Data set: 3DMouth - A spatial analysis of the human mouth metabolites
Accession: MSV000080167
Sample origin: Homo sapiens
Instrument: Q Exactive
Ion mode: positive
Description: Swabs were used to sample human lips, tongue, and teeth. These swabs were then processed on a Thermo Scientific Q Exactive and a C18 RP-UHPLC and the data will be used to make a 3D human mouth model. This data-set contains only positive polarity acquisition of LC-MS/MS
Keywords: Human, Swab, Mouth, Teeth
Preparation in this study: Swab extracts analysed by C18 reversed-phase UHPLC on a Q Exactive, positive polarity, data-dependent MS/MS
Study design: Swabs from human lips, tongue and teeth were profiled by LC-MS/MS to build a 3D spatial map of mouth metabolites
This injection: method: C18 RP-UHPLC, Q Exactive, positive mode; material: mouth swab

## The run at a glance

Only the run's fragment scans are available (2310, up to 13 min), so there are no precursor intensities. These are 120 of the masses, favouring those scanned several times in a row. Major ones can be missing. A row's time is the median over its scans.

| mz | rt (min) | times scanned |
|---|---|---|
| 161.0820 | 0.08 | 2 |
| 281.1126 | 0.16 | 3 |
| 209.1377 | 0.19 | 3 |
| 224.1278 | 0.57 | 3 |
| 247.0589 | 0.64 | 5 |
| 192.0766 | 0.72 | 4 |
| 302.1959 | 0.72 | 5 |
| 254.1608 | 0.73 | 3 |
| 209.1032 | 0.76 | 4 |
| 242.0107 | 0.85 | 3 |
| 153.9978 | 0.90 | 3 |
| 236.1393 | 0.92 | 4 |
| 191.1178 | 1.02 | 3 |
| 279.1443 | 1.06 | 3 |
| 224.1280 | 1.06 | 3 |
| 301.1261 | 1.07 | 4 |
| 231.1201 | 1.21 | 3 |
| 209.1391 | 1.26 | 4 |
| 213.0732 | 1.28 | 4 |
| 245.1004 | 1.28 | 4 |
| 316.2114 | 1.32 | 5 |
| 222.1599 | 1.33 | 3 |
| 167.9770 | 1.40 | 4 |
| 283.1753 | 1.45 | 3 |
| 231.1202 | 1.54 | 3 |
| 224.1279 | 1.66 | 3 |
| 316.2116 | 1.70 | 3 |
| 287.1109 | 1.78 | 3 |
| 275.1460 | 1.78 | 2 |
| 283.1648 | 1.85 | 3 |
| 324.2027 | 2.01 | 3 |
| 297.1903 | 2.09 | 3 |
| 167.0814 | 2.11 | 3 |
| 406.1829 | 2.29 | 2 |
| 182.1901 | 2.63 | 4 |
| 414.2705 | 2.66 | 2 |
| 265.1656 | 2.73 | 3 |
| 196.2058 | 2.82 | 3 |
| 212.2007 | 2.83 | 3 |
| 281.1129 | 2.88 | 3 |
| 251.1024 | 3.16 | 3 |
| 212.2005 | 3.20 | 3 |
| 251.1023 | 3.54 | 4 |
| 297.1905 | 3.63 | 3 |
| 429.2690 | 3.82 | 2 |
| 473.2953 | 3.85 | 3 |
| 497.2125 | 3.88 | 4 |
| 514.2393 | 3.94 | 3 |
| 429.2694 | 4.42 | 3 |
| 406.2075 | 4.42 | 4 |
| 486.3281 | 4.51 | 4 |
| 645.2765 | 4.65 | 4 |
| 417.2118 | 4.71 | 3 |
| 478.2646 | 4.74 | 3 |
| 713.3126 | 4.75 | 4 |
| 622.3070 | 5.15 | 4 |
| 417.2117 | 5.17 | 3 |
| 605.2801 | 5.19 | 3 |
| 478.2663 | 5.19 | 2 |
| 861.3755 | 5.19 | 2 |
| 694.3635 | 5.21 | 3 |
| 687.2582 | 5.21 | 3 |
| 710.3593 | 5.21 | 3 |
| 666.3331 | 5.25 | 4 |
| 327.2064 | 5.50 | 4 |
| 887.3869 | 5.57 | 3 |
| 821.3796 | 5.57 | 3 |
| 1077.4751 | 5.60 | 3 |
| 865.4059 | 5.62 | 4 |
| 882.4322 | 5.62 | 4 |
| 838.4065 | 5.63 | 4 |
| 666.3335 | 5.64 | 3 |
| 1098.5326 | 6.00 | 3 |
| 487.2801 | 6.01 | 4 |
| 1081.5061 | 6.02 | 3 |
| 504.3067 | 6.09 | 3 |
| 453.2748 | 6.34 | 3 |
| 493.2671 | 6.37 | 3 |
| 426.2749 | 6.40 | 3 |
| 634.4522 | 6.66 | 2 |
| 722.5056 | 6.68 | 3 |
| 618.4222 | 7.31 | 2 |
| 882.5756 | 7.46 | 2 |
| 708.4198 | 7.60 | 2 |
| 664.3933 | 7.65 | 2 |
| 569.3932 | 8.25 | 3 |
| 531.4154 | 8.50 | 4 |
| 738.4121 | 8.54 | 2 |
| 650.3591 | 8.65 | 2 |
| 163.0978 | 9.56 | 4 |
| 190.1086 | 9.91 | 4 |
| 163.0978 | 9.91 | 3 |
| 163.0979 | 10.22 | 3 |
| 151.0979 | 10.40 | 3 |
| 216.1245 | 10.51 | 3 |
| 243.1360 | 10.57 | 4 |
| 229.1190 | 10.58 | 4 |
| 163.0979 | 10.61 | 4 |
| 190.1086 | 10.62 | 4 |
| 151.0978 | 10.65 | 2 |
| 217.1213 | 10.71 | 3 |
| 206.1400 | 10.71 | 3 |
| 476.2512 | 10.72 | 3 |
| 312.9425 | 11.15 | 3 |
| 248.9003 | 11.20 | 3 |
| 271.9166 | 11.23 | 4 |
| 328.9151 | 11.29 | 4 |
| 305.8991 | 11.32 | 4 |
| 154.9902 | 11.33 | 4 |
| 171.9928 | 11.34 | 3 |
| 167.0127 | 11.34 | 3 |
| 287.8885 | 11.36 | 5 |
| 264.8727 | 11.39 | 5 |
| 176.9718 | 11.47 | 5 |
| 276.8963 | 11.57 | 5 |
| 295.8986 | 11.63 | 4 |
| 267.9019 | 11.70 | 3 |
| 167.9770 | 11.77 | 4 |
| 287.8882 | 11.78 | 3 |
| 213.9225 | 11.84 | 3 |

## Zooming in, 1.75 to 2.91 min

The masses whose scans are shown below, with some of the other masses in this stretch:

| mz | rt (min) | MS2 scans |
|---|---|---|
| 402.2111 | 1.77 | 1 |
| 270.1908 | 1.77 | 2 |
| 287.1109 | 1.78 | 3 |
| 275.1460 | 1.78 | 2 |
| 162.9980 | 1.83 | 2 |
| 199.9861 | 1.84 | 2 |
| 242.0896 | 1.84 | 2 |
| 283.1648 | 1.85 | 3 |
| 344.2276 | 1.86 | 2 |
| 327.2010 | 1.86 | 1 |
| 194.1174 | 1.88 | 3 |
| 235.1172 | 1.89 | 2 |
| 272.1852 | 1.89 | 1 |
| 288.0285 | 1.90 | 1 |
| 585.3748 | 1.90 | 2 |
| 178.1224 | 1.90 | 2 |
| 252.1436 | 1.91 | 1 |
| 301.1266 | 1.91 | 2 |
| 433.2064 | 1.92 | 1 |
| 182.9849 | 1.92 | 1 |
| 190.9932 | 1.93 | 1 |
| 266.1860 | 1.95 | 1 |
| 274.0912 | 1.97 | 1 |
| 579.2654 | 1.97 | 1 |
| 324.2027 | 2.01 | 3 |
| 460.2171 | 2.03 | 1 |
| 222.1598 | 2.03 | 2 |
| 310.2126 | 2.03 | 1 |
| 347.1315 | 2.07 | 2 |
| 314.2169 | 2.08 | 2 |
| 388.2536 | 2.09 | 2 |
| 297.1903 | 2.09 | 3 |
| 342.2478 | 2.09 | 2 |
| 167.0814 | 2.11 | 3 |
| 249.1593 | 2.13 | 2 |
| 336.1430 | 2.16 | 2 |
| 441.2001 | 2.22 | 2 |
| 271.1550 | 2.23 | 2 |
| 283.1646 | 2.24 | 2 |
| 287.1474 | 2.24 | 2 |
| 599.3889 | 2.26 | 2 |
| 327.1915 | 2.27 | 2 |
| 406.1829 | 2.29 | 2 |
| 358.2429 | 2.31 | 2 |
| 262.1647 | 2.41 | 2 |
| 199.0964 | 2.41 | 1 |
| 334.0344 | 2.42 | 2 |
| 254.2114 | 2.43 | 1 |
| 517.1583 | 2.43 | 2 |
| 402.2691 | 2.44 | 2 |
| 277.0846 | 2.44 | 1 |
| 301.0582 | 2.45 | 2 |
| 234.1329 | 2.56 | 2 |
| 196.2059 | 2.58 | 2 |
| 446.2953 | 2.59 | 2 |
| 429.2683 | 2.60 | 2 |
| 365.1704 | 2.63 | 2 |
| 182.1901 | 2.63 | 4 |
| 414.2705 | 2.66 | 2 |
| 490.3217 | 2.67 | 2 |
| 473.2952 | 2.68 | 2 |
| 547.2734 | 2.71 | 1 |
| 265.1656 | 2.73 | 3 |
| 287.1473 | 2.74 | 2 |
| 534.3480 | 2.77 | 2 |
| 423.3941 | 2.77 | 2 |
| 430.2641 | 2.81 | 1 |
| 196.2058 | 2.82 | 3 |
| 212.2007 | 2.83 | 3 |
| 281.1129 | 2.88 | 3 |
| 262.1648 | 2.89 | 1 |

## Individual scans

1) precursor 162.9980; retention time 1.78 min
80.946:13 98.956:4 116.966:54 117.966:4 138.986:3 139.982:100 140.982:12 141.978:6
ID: Reads as inorganic or metal-containing ion. Confidence 0.80.

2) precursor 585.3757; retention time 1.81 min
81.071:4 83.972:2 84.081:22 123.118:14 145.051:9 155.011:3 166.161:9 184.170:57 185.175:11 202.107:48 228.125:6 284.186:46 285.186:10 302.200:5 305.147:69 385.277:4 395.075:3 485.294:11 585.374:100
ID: Low-mass fragments fit 145.051 C7H5N4+, 84.081 C5H10N+. Possible markers: 84.081 (lysine or pipecolate immonium).

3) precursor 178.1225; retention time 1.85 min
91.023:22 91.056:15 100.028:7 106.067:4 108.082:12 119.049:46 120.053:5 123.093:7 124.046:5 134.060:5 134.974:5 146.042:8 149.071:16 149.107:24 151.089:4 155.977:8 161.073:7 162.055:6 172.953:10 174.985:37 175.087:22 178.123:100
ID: The ion is C11H16NO+. A better scan would help confirm this.

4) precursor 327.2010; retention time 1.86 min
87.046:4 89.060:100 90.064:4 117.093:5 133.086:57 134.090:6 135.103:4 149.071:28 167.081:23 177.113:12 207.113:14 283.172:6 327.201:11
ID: Likely heptaethylene glycol, OCCOCCOCCOCCOCCOCCOCCO (C14H30O8, [M+H]+). Confidence 0.78. Likely class: Organooxygen compounds. A better scan would help confirm this.
Fragment ions:
- m/z 327.201 C14H31O8+ (precursor)
- m/z 177.113 C8H17O4+
- m/z 89.060 C4H9O2+
Possible structures for C14H30O8 [M+H]+ (probability):
- heptaethylene glycol, OCCOCCOCCOCCOCCOCCOCCO (78%)
- something else (22%)

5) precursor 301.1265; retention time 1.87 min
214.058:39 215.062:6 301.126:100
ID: C13H18N4NaO3+; most likely C13H18N4O3 as [M+Na]+. No structure assigned. This ion alone may not settle the call. Confidence 0.79.
Fragment ions:
- m/z 301.126 C13H18N4NaO3+ (precursor)
- m/z 214.058 C9H9N3NaO2+

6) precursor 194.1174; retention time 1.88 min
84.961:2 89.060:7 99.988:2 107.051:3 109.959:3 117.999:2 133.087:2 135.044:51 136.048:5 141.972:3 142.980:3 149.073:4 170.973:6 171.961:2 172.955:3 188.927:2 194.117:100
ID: The ion is C11H16NO2+. A better scan would help confirm this. Confidence 0.96.
Fragment ions:
- m/z 194.117 C11H16NO2+ (precursor)
- m/z 135.044 C8H7O2+

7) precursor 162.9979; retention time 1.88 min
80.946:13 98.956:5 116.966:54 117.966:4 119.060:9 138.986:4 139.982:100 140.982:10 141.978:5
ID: Reads as inorganic or metal-containing ion. Confidence 0.80.

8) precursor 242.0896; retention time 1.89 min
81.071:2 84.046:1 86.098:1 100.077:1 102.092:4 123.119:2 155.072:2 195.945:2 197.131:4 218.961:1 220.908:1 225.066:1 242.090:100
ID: The ion is C11H13N3NaO2+. This ion alone may not settle the call.

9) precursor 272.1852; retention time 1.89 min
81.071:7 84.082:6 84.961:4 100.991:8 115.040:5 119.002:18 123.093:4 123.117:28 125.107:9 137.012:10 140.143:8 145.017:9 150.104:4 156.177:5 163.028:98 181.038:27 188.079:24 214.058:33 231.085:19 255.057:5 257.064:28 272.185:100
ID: Tentative composition C14H26NO4+. A better scan would help confirm this. Much of the strong signal is not assigned to this ion.

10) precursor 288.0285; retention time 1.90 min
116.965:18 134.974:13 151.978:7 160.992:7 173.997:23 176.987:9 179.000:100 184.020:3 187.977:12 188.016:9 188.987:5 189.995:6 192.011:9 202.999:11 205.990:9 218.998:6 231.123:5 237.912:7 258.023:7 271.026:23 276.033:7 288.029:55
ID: Likely iron adduct ion: FeC10H16O6+. Confidence 0.79.

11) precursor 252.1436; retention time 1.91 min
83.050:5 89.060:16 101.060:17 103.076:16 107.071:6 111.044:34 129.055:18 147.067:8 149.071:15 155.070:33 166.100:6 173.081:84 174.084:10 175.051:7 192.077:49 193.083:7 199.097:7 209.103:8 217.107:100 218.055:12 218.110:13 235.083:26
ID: Tentatively 6-[2-(2-hydroxyethoxy)ethoxy]-6-oxohexanoic acid, O=C(O)CCCCC(=O)OCCOCCO or a related isomer (C10H18O6, [M+NH4]+). Confidence 0.52.
Fragment ions:
- m/z 217.107 C10H17O5+
- m/z 209.103 C8H17O6+
- m/z 199.097 C10H15O4+
- m/z 173.081 C8H13O4+
- m/z 129.055 C6H9O3+
- m/z 111.044 C6H7O2+
- m/z 107.071 C4H11O3+
- m/z 103.076 C5H11O2+
- m/z 101.060 C5H9O2+
- m/z 89.060 C4H9O2+
- m/z 83.050 C5H7O+
Possible structures for C10H18O6 [M+NH4]+ (probability):
- 6-[2-(2-hydroxyethoxy)ethoxy]-6-oxohexanoic acid, O=C(O)CCCCC(=O)OCCOCCO (41%)
- bis(2-hydroxyethyl) hexanedioate, O=C(CCCCC(=O)OCCO)OCCO (22%)
- bis(2-hydroxyethyl) 3-methylpentanedioate, CC(CC(=O)OCCO)CC(=O)OCCO (4%)
- something else (33%)

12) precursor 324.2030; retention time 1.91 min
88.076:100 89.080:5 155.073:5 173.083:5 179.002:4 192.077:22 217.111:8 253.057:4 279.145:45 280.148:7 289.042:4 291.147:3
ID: Low-mass fragments fit 88.076 C4H10NO+.

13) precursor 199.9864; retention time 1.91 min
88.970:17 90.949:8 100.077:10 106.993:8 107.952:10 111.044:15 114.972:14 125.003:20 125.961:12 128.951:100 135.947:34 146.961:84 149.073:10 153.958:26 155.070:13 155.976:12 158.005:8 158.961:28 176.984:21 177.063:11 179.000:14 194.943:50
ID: Reads as inorganic or metal-containing ion. Confidence 0.80.

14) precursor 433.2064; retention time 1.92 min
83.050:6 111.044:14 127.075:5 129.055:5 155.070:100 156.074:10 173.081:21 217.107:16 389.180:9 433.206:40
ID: Tentatively 1,4,7,14,17,20-hexaoxacyclohexacosane-8,13,21,26-tetrone, O=C1CCCCC(=O)OCCOCCOC(=O)CCCCC(=O)OCCOCCO1 (C20H32O10, [M+H]+). Confidence 0.67. Likely class: Carboxylic acids and derivatives.
Fragment ions:
- m/z 433.206 C20H33O10+ (precursor)
- m/z 389.180 C18H29O9+
- m/z 217.107 C10H17O5+
- m/z 173.081 C8H13O4+
- m/z 129.055 C6H9O3+
- m/z 127.075 C7H11O2+
- m/z 111.044 C6H7O2+
- m/z 83.050 C5H7O+
Possible structures for C20H32O10 [M+H]+ (probability):
- 1,4,7,14,17,20-hexaoxacyclohexacosane-8,13,21,26-tetrone, O=C1CCCCC(=O)OCCOCCOC(=O)CCCCC(=O)OCCOCCO1 (67%)
- something else (33%)

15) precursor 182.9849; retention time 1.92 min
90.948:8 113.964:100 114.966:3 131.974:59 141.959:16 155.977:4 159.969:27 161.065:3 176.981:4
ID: Reads as inorganic or metal-containing ion. Confidence 0.80.

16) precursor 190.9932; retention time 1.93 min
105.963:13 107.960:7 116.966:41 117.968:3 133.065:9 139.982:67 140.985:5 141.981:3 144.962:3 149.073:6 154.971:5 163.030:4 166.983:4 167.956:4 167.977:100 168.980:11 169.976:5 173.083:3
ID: Reads as inorganic or metal-containing ion. Confidence 0.80.

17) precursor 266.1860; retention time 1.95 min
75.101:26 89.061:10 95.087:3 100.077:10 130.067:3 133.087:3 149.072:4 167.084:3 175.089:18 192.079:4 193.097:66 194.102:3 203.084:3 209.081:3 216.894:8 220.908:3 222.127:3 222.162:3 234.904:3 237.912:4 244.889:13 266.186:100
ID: The ion is C14H24N3O2+. A better scan would help confirm this.

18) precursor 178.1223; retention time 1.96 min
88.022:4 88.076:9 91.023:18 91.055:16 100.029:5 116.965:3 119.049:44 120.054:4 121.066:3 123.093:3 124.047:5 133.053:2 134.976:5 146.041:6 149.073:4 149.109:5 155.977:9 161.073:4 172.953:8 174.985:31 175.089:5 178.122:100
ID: The ion is C11H16NO+. A better scan would help confirm this.

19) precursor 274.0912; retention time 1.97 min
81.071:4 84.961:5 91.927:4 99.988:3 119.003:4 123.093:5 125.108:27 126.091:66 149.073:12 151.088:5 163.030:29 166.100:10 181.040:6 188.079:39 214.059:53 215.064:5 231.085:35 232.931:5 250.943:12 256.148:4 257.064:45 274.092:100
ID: Tentative composition C10H13N5NaO3+. Confidence 0.59.
Fragment ions:
- m/z 274.092 C10H13N5NaO3+ (precursor)
- m/z 257.064 C10H10N4NaO3+
- m/z 231.085 C9H12N4NaO2+
- m/z 214.059 C9H9N3NaO2+
- m/z 188.079 C8H11N3NaO+
- m/z 151.088 C8H11N2O+
- m/z 126.091 C7H12NO+
- m/z 125.108 C7H13N2+
- m/z 123.093 C7H11N2+
- m/z 81.071 C6H9+

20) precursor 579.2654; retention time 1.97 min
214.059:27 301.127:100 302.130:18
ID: Comes out with scan 5, and the two masses fit one molecule, C13H18N4O3, as [M+Na]+ there and [2M+Na]+ here. So this ion is probably C26H36N8NaO6+.
Fragment ions:
- m/z 214.059 C9H9N3NaO2+

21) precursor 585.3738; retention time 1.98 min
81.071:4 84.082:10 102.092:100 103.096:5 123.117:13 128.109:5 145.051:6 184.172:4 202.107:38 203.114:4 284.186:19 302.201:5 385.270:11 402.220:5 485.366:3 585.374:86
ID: Tentative composition C30H53N2O9+. Confidence 0.69.
Fragment ions:
- m/z 585.374 C30H53N2O9+ (precursor)
- m/z 385.270 C20H37N2O5+
- m/z 284.186 C15H26NO4+
- m/z 202.107 C9H16NO4+
- m/z 123.117 C9H15+
- m/z 102.092 C5H12NO+
Possible structures for C30H52N2O9 [M+H]+ (probability):
- CC1(C)CC(OC(=O)CCC(=O)OC2CC(C)(C)N(CCOC(=O)CCC(=O)O)C(C)(C)C2)CC(C)(C)N1CCO (in silico) (10%)
- something else (90%)

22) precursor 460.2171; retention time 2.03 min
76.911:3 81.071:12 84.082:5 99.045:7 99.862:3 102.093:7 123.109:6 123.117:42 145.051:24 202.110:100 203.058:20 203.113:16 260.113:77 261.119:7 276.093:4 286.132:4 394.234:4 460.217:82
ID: Low-mass fragments fit 145.051 C7H5N4+, 123.117 C9H15+.

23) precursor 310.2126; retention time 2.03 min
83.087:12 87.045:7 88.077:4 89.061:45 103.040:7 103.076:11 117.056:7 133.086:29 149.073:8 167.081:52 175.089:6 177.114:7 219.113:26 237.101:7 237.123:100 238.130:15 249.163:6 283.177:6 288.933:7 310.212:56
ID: Low-mass fragments fit 103.076 C5H11O2+.

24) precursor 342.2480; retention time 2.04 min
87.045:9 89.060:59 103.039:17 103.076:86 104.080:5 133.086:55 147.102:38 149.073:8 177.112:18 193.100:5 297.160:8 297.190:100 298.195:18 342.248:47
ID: C15H36NO7+; most likely C15H32O7 as [M+NH4]+. No structure assigned. A better scan would help confirm this. Confidence 0.75.
Fragment ions:
- m/z 342.248 C15H36NO7+ (precursor)
- m/z 297.190 C13H29O7+
- m/z 177.112 C8H17O4+
- m/z 147.102 C7H15O3+
- m/z 103.076 C5H11O2+
- m/z 103.039 C4H7O3+
- m/z 89.060 C4H9O2+
- m/z 87.045 C4H7O2+

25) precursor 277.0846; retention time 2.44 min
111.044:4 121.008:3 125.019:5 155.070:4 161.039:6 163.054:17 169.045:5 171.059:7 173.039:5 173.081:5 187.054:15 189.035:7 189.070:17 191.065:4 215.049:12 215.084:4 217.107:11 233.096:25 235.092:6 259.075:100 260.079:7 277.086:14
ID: Formula candidates: C10H17N2O5S+, score 0.55; C18H13O3+, score 0.45. The first would be C10H16N2O5S as [M+H]+. Assuming C10H17N2O5S+: fragment formulas: 259.075 C10H15N2O4S+, 233.096 C9H17N2O3S+, 217.107 C10H17O5+, 215.049 C8H11N2O3S+, 189.070 C7H13N2O2S+, 187.054 C7H11N2O2S+, 173.081 C8H13O4+, 173.039 C6H9N2O2S+, 171.059 C7H11N2OS+, 163.054 C5H11N2O2S+, 161.039 C5H9N2O2S+, 111.044 C6H7O2+. Neutral losses: H2O to 259.075, CO2 to 233.096.

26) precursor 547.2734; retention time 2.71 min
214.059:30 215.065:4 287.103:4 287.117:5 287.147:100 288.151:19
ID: Formula candidates: C20H44N4O11P+, score 0.18; C25H40N4NaO8+, score 0.09.

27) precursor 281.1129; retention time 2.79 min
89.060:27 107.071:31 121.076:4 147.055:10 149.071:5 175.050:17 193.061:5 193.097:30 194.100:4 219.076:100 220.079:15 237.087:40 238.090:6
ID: Precursor ion composition C13H17N2O5+; no structure assigned.
Fragment ions:
- m/z 237.087 C11H13N2O4+
- m/z 219.076 C11H11N2O3+
- m/z 193.097 C10H13N2O2+
- m/z 193.061 C9H9N2O3+
- m/z 175.050 C9H7N2O2+
- m/z 149.071 C8H9N2O+
- m/z 147.055 C8H7N2O+
- m/z 107.071 C4H11O3+
- m/z 89.060 C4H9O2+

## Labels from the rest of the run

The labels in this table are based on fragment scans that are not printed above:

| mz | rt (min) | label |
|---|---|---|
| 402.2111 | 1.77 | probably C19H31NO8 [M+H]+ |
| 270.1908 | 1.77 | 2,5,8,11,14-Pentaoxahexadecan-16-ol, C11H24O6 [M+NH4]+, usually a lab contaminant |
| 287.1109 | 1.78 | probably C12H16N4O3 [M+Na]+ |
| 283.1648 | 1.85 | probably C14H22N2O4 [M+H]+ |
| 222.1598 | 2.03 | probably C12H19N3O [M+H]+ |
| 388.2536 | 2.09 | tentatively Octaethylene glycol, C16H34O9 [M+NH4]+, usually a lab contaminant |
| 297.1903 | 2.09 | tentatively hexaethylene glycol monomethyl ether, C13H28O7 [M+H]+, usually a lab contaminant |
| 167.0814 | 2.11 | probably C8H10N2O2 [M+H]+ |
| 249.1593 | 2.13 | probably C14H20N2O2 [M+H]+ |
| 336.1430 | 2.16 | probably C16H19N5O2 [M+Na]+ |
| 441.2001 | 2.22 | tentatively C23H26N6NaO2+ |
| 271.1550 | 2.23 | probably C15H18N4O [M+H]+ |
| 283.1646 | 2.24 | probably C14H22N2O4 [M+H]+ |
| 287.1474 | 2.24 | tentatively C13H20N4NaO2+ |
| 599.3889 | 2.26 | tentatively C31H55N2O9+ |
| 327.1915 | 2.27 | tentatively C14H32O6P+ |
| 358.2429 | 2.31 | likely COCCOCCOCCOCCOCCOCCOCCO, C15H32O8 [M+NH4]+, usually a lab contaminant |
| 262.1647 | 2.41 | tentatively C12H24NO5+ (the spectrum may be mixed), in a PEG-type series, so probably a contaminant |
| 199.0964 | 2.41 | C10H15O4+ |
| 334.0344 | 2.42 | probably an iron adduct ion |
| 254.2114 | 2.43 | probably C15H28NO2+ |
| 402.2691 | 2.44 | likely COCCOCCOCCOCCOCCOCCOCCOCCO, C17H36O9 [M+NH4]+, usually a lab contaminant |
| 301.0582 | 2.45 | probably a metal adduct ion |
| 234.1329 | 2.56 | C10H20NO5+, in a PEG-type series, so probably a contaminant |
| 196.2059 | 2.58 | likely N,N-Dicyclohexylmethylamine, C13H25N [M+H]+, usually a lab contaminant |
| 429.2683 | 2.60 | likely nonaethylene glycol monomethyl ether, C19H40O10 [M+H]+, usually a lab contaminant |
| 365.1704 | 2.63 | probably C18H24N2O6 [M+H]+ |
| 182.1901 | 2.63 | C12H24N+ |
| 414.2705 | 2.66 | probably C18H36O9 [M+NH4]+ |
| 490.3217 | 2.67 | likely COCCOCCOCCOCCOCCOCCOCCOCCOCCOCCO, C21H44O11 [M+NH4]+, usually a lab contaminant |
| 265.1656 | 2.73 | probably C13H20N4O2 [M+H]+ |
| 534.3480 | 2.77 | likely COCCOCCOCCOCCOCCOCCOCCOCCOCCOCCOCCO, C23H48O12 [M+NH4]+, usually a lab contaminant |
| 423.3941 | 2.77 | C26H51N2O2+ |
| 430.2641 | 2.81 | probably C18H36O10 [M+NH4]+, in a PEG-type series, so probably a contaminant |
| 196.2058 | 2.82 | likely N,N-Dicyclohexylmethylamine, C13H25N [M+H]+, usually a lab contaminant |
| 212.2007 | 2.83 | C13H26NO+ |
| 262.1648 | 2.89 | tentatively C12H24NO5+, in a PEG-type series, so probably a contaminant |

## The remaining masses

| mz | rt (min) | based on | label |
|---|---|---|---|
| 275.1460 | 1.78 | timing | probably [M+Na]+ of the molecule that gives 270.1908 (2,5,8,11,14-Pentaoxahexadecan-16-ol), usually a lab contaminant |
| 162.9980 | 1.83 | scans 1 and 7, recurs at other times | probably an inorganic or metal-containing ion (perhaps background, or a peak's tail) |
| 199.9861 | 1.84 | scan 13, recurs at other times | probably an inorganic or metal-containing ion (perhaps background, or a peak's tail) |
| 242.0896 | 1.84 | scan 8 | probably C11H13N3NaO2+ |
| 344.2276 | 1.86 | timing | probably [M+NH4]+ of the molecule that gives 327.2010 (likely heptaethylene glycol), usually a lab contaminant |
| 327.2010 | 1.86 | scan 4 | likely heptaethylene glycol, C14H30O8 [M+H]+, usually a lab contaminant |
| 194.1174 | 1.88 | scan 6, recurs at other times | probably C11H16NO2+ (perhaps background, or a peak's tail) |
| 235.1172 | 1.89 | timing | probably [M+H]+ of the molecule that gives 252.1436 (C10H18O6), usually a lab contaminant |
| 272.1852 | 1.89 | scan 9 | tentatively C14H26NO4+ (the spectrum may be mixed) |
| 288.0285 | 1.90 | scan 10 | probably an iron adduct ion |
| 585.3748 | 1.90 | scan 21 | tentatively C30H53N2O9+ |
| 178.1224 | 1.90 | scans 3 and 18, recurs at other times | probably C11H16NO+ (perhaps background, or a peak's tail) |
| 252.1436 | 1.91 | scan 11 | tentatively 6-[2-(2-hydroxyethoxy)ethoxy]-6-oxohexanoic acid or an isomer, C10H18O6 [M+NH4]+, usually a lab contaminant |
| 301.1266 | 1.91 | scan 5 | probably C13H18N4O3 [M+Na]+ |
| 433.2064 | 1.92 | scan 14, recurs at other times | tentatively 1,4,7,14,17,20-hexaoxacyclohexacosane-8,13,21,26-tetrone, C20H32O10 [M+H]+, usually a lab contaminant (perhaps background, or a peak's tail) |
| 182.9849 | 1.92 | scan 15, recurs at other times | probably an inorganic or metal-containing ion (perhaps background, or a peak's tail) |
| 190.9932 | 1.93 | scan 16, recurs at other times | probably an inorganic or metal-containing ion (perhaps background, or a peak's tail) |
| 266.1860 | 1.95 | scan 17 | probably C14H24N3O2+ |
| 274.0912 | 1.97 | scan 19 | tentatively C10H13N5NaO3+ |
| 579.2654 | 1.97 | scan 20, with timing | probably [2M+Na]+ of the molecule that gives 301.1266 (C13H18N4O3) |
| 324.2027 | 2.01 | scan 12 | no label |
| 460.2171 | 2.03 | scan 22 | no label |
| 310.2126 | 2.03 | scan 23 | no label |
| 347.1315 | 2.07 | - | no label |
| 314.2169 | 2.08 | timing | probably [M+NH4]+ of the molecule that gives 297.1903 (tentatively hexaethylene glycol monomethyl ether), usually a lab contaminant |
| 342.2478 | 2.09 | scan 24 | probably C15H32O7 [M+NH4]+, in a PEG-type series, so probably a contaminant |
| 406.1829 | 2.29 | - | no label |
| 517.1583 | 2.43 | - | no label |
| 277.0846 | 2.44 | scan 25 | no label |
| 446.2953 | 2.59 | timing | probably [M+NH4]+ of the molecule that gives 429.2683 (likely nonaethylene glycol monomethyl ether), usually a lab contaminant |
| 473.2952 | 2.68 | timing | probably [M+H]+ of the molecule that gives 490.3217 (likely COCCOCCOCCOCCOCCOCCOCCOCCOCCOCCO), usually a lab contaminant |
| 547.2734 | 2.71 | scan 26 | no label |
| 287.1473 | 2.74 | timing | probably [M+Na]+ of the molecule that gives 265.1656 (C13H20N4O2) |
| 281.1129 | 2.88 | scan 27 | C13H17N2O5+ |

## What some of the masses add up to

- At 1.77 min, 2 masses probably come from one molecule, 2,5,8,11,14-Pentaoxahexadecan-16-ol (C11H24O6), usually a lab contaminant: 270.1908 [M+NH4]+ and 275.1460 [M+Na]+.
- At 1.86 min, 2 masses probably come from one molecule, likely heptaethylene glycol (C14H30O8), usually a lab contaminant: 327.2010 [M+H]+ and 344.2276 [M+NH4]+.
- At 1.91 min, 2 masses probably come from one molecule, tentatively 6-[2-(2-hydroxyethoxy)ethoxy]-6-oxohexanoic acid or an isomer (C10H18O6), usually a lab contaminant: 252.1436 [M+NH4]+ and 235.1172 [M+H]+.
- At 1.91 min, 2 masses probably come from one molecule, C13H18N4O3: 301.1266 [M+Na]+ and 579.2654 [2M+Na]+.
- At 2.09 min, 2 masses probably come from one molecule, tentatively hexaethylene glycol monomethyl ether (C13H28O7), usually a lab contaminant: 297.1903 [M+H]+ and 314.2169 [M+NH4]+.
- At 2.60 min, 2 masses probably come from one molecule, likely nonaethylene glycol monomethyl ether (C19H40O10), usually a lab contaminant: 429.2683 [M+H]+ and 446.2953 [M+NH4]+.
- At 2.67 min, 2 masses probably come from one molecule, likely COCCOCCOCCOCCOCCOCCOCCOCCOCCOCCO (C21H44O11), usually a lab contaminant: 490.3217 [M+NH4]+ and 473.2952 [M+H]+.
- At 2.73 min, 2 masses probably come from one molecule, C13H20N4O2: 265.1656 [M+H]+ and 287.1473 [M+Na]+.